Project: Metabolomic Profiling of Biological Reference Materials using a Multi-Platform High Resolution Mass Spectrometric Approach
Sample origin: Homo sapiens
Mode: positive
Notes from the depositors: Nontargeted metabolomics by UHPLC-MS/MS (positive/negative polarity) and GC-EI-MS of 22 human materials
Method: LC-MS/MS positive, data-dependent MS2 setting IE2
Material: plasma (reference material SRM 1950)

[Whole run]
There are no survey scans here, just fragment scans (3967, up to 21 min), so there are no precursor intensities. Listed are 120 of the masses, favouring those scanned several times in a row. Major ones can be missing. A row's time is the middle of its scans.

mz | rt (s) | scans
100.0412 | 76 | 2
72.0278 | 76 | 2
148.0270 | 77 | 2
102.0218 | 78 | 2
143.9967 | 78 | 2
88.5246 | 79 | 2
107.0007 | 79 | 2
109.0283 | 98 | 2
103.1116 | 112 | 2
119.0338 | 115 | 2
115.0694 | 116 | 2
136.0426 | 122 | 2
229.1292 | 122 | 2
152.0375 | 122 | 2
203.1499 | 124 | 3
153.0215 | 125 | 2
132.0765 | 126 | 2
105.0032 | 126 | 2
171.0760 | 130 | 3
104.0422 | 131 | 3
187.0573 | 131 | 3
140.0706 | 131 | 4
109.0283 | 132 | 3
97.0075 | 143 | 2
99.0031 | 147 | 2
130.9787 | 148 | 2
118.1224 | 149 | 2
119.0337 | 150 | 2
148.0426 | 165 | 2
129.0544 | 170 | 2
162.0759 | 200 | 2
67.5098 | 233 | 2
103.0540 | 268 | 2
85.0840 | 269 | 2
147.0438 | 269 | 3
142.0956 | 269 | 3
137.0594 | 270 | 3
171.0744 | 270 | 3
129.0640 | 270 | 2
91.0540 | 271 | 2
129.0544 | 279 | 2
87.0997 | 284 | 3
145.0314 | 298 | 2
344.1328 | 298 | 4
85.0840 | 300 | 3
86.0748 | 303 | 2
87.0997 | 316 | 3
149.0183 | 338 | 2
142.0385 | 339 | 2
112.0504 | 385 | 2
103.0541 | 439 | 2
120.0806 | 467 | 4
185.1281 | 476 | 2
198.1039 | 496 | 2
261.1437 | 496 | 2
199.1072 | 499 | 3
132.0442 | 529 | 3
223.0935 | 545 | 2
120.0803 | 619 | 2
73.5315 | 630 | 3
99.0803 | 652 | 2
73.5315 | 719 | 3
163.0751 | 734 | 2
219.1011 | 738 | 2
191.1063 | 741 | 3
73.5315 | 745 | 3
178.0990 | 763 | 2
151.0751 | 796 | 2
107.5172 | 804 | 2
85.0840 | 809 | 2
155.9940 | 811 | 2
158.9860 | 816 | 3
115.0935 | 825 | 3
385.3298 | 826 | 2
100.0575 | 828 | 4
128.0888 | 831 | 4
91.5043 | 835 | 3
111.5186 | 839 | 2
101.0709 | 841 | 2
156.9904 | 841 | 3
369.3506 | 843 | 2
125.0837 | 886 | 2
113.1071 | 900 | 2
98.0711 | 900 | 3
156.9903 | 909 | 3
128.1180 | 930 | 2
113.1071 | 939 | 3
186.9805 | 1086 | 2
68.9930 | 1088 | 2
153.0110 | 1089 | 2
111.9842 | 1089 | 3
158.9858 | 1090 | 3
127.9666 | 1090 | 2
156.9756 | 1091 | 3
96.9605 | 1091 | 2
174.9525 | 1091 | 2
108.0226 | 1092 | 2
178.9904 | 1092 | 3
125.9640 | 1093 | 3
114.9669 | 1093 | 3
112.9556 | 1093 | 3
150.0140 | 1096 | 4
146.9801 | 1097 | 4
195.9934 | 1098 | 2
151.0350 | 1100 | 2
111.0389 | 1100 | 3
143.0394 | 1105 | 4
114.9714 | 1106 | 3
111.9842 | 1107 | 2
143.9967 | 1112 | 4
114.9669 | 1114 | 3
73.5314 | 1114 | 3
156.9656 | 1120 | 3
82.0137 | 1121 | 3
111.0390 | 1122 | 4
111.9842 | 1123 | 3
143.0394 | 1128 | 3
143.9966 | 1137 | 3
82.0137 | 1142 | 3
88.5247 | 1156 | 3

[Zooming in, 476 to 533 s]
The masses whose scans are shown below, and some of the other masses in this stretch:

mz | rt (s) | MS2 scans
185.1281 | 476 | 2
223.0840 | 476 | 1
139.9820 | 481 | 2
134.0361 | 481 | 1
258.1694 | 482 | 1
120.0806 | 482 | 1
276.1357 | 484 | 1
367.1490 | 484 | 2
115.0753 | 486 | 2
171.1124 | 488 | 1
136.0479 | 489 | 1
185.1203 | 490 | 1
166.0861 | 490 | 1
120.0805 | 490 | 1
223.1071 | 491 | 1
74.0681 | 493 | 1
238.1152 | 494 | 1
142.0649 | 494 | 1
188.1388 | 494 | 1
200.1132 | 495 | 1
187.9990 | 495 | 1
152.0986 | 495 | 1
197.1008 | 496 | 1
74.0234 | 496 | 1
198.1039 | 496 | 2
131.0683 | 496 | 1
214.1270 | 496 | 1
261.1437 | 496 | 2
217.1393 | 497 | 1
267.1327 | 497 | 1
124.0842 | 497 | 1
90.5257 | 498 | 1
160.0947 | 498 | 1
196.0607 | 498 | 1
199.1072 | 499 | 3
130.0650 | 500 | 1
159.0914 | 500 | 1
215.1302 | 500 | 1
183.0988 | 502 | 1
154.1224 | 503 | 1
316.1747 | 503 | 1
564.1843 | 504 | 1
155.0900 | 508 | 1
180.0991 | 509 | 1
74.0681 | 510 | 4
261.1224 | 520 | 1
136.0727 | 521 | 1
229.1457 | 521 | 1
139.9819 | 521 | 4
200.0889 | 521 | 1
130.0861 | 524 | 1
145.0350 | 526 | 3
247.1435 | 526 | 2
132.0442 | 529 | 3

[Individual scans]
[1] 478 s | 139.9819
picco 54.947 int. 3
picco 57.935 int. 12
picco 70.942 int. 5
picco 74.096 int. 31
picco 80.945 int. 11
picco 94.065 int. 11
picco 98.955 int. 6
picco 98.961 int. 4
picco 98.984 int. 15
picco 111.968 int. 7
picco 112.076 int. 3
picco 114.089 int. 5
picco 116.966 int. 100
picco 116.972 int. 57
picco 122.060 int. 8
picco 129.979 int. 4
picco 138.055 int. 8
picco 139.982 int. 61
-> Likely inorganic or metal-containing ion.

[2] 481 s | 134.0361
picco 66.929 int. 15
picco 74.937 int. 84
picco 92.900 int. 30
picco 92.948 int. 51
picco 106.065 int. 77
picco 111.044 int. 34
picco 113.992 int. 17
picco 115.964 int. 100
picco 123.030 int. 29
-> Unknown.

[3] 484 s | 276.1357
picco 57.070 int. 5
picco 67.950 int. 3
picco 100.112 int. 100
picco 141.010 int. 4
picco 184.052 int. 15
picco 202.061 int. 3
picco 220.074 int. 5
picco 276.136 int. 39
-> Low-mass fragments fit 100.112 C6H14N+, 57.070 C4H9+. Formula candidates: C12H23NO4P+ 0.24.

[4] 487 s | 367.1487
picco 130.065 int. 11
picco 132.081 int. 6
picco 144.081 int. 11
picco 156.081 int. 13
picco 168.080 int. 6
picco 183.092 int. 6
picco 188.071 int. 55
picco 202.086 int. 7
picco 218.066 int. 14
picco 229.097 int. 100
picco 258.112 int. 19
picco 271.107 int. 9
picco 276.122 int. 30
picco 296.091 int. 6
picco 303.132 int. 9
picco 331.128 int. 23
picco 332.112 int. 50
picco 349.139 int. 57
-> Neutral losses: H2O to 349.139, H2O + NH3 to 332.112, 2 H2O to 331.128. Fragment formulas: 349.139 C17H21N2O6+, 229.097 C13H13N2O2+. [M+H]+ of C17H22N2O7; probably 1-beta-D-Glucopyranosyl-L-tryptophan, NC(Cc1cn(C2OC(CO)C(O)C(O)C2O)c2ccccc12)C(=O)O or a near isomer.

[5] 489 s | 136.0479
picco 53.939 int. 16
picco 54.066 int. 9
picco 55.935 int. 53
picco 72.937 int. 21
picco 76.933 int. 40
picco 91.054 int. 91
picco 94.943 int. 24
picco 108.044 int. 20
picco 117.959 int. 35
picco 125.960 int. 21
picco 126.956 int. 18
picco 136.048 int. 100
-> Unassigned.

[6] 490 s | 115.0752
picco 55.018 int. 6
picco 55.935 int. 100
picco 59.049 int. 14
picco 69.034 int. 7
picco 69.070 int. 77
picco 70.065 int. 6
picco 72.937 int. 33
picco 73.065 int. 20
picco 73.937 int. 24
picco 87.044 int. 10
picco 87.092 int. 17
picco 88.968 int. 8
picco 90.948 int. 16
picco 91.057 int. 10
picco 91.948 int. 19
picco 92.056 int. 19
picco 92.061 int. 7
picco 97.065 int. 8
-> Neutral losses: C2H4 to 87.044, C2H2O to 73.065, CH2O2 to 69.070. Assigned product ions: 87.044 C4H7O2+, 73.065 C4H9O+, 69.070 C5H9+, 59.049 C3H7O+. Likely formula C6H10O2 ([M+H]+, ion C6H11O2+). Much of the strong signal is not assigned to this ion.

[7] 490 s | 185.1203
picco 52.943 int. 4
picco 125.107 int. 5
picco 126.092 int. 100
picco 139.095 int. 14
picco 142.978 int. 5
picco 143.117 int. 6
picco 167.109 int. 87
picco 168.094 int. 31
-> Neutral losses: NH3 to 168.094, H2O to 167.109.

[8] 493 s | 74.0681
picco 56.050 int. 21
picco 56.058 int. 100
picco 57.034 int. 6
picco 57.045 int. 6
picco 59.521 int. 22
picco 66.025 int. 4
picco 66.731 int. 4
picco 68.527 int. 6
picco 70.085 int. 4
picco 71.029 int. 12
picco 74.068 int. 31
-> Neutral losses: H2O to 56.058. The ion is C4H9O+. The selected precursor is its M+1 isotope peak.

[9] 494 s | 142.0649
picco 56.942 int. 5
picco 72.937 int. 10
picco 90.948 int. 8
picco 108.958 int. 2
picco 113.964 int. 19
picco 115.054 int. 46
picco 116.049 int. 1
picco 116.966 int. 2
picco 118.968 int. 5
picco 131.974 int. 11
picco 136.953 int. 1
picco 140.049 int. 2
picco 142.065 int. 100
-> Neutral losses: HCN to 115.054. The ion is C10H8N+.

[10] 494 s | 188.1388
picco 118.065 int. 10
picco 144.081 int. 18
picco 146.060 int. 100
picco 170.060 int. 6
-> Unassigned.

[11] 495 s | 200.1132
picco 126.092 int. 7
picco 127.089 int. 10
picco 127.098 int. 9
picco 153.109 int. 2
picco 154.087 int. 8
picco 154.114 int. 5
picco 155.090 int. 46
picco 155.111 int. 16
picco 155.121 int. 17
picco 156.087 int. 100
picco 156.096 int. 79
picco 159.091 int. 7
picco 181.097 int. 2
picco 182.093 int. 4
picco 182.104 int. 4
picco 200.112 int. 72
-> Unassigned.

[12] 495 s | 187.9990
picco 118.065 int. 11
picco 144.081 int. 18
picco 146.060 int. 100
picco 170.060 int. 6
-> Unknown.

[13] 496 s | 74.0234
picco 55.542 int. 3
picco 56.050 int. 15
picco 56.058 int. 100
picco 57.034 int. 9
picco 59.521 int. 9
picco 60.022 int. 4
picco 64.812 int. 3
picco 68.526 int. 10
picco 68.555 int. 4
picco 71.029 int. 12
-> The ion is C2H4NO2+. Possibly formed in the source.

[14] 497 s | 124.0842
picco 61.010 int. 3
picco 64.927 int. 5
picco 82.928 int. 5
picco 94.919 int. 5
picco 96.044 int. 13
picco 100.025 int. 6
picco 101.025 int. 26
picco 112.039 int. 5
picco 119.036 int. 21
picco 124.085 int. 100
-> No annotation.

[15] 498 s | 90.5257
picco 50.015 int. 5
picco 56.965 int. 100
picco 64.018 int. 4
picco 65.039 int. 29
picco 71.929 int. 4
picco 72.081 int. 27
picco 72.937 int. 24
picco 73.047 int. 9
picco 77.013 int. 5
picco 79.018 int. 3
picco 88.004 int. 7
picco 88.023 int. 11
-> No confident match or formula.

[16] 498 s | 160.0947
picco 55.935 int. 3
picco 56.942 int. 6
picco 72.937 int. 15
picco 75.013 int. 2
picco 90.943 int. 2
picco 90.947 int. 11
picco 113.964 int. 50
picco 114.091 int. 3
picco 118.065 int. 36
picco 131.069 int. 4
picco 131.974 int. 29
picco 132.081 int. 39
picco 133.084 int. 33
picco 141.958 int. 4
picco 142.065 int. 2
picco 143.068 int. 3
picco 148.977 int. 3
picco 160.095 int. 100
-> Neutral losses: HCN to 133.084. The ion is C10H11N2+. The selected precursor is its M+1 isotope peak.

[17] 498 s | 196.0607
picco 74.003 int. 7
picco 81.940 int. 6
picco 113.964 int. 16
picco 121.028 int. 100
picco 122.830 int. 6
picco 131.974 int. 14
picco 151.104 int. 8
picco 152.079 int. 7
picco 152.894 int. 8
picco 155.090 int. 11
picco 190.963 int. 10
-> Neutral losses: C2H5NO2 to 121.028. Ion formula probably C9H10NO4+. Another ion of the same compound would help confirm this.

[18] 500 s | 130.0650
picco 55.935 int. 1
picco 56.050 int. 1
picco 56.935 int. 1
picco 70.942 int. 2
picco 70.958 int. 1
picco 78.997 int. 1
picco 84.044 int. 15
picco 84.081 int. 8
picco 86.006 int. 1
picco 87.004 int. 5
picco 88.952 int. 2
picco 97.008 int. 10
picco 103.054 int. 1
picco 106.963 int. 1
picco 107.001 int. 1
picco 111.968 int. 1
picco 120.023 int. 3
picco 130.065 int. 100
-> Ion formula probably C9H8N+.

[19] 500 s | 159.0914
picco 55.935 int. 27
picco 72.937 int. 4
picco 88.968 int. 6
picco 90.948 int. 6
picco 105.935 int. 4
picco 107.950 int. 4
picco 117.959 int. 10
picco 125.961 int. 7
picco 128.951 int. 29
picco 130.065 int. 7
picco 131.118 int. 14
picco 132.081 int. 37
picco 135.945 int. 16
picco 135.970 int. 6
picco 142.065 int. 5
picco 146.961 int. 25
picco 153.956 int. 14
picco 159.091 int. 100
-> Likely inorganic or metal-containing ion.

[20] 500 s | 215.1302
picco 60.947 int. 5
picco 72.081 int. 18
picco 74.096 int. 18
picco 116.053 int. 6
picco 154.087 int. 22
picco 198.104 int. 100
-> Neutral losses: NH3 to 198.104. Low-mass fragments fit 74.096 C4H12N+, 72.081 C4H10N+.

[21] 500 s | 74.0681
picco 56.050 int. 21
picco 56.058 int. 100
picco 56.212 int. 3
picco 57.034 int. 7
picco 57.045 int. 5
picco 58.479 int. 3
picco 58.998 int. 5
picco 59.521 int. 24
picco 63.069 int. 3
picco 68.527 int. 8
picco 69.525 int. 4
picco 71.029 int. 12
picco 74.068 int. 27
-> Neutral losses: H2O to 56.058. The ion is C4H9O+. The selected precursor is its M+1 isotope peak.

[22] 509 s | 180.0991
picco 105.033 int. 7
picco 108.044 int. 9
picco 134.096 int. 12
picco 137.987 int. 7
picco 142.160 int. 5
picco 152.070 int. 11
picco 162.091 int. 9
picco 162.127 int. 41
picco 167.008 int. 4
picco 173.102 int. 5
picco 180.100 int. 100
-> The ion is C8H15NNaO2+. Another ion of the same compound would help confirm this.

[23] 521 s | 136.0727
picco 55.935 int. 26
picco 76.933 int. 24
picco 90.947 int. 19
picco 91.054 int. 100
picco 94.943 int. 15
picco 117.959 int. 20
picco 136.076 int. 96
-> Likely inorganic or metal-containing ion. This scan alone may not settle the call.

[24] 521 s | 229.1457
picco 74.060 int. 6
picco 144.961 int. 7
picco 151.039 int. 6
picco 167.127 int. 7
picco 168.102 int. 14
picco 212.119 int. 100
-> Neutral losses: NH3 to 212.119.

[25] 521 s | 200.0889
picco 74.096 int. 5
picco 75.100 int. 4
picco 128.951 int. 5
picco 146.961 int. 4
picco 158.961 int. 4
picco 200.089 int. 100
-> The ion is C7H15NNaO4+. Another ion of the same compound would help confirm this.

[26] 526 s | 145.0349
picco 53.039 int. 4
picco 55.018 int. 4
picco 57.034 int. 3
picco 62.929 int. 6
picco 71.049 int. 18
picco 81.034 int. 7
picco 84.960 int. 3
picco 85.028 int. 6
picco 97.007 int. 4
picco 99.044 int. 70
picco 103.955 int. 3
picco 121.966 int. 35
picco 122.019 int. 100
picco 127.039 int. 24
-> Low-mass fragments fit 99.044 C5H7O2+, 85.028 C4H5O2+.

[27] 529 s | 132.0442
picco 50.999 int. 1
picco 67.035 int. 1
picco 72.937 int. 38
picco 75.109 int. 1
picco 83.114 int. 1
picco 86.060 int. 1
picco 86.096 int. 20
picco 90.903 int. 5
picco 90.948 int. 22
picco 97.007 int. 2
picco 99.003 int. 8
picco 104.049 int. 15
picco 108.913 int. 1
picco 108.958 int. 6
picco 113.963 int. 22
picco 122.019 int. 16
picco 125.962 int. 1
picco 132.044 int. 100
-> Neutral losses: CO to 104.049. Low-mass fragments fit 104.049 C7H6N+.

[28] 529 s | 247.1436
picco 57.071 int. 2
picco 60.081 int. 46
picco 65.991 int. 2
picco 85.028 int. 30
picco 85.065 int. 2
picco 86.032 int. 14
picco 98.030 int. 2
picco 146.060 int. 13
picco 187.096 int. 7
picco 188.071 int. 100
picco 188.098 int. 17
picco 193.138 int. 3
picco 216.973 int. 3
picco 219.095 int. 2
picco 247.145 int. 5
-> Neutral losses: C3H9N to 188.071. [M]+ of C14H19N2O2, probably Hypaphorine, C[N+](C)(C)C(Cc1c[nH]c2ccccc12)C(=O)O. Likely class: Carboxylic acids and derivatives.
Possible structures for C14H19N2O2 [M]+ (probability):
- Hypaphorine, C[N+](C)(C)C(Cc1c[nH]c2ccccc12)C(=O)O 0.84
- not listed 0.16

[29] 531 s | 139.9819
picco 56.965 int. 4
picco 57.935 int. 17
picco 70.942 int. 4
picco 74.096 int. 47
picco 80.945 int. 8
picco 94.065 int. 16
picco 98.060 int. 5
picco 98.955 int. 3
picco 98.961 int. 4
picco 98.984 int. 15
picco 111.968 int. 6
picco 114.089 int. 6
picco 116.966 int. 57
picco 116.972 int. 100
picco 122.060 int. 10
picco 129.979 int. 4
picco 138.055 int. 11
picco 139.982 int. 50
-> Likely inorganic or metal-containing ion.

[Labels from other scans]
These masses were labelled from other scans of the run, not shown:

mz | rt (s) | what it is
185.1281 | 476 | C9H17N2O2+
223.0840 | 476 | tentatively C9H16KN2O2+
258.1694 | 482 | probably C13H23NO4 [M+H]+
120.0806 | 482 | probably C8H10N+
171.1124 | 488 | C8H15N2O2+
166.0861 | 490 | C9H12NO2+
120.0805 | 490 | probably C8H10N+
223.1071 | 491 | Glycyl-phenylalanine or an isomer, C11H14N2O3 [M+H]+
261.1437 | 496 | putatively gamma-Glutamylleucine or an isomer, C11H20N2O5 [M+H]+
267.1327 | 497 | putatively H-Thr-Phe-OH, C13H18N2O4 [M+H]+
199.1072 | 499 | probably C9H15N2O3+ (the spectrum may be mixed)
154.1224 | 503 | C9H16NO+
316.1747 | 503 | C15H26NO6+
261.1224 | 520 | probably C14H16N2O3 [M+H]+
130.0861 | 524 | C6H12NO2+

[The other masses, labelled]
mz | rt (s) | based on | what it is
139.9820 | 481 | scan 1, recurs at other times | probably an inorganic or metal-containing ion (perhaps background, or a peak's tail)
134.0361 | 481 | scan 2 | unlabelled
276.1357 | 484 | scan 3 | unlabelled
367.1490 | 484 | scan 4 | likely 1-beta-D-Glucopyranosyl-L-tryptophan or an isomer, C17H22N2O7 [M+H]+
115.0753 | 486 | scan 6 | probably C6H10O2 [M+H]+ (the spectrum may be mixed)
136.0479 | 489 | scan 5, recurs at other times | unlabelled (perhaps background, or a peak's tail)
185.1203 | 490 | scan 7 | unlabelled
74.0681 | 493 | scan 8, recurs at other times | perhaps an isotope peak of C4H9O+ (perhaps background, or a peak's tail)
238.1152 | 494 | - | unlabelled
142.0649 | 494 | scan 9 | probably C10H8N+
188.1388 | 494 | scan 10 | unlabelled
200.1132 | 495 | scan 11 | unlabelled
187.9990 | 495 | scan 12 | unlabelled
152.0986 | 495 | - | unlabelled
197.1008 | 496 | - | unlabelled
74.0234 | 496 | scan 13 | probably C2H4NO2+
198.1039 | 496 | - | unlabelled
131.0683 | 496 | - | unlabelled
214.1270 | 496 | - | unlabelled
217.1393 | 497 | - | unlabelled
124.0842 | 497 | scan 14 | unlabelled
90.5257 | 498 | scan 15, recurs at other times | unlabelled (perhaps background, or a peak's tail)
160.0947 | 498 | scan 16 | perhaps an isotope peak of C10H11N2+
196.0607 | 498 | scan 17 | tentatively C9H10NO4+
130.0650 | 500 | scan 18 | tentatively C9H8N+
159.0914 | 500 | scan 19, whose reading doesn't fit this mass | unlabelled
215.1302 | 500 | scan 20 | unlabelled
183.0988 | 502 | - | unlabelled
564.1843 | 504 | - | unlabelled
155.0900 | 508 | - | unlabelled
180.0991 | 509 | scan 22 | probably C8H15NNaO2+
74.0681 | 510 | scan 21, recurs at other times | perhaps an isotope peak of C4H9O+ (perhaps background, or a peak's tail)
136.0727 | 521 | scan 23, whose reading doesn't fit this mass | unlabelled
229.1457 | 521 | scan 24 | unlabelled
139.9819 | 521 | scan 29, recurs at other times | probably an inorganic or metal-containing ion (perhaps background, or a peak's tail)
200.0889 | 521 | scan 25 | probably C7H15NNaO4+
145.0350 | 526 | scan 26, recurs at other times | unlabelled (perhaps background, or a peak's tail)
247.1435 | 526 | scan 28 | likely Hypaphorine, C14H19N2O2 [M]+
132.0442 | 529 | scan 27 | unlabelled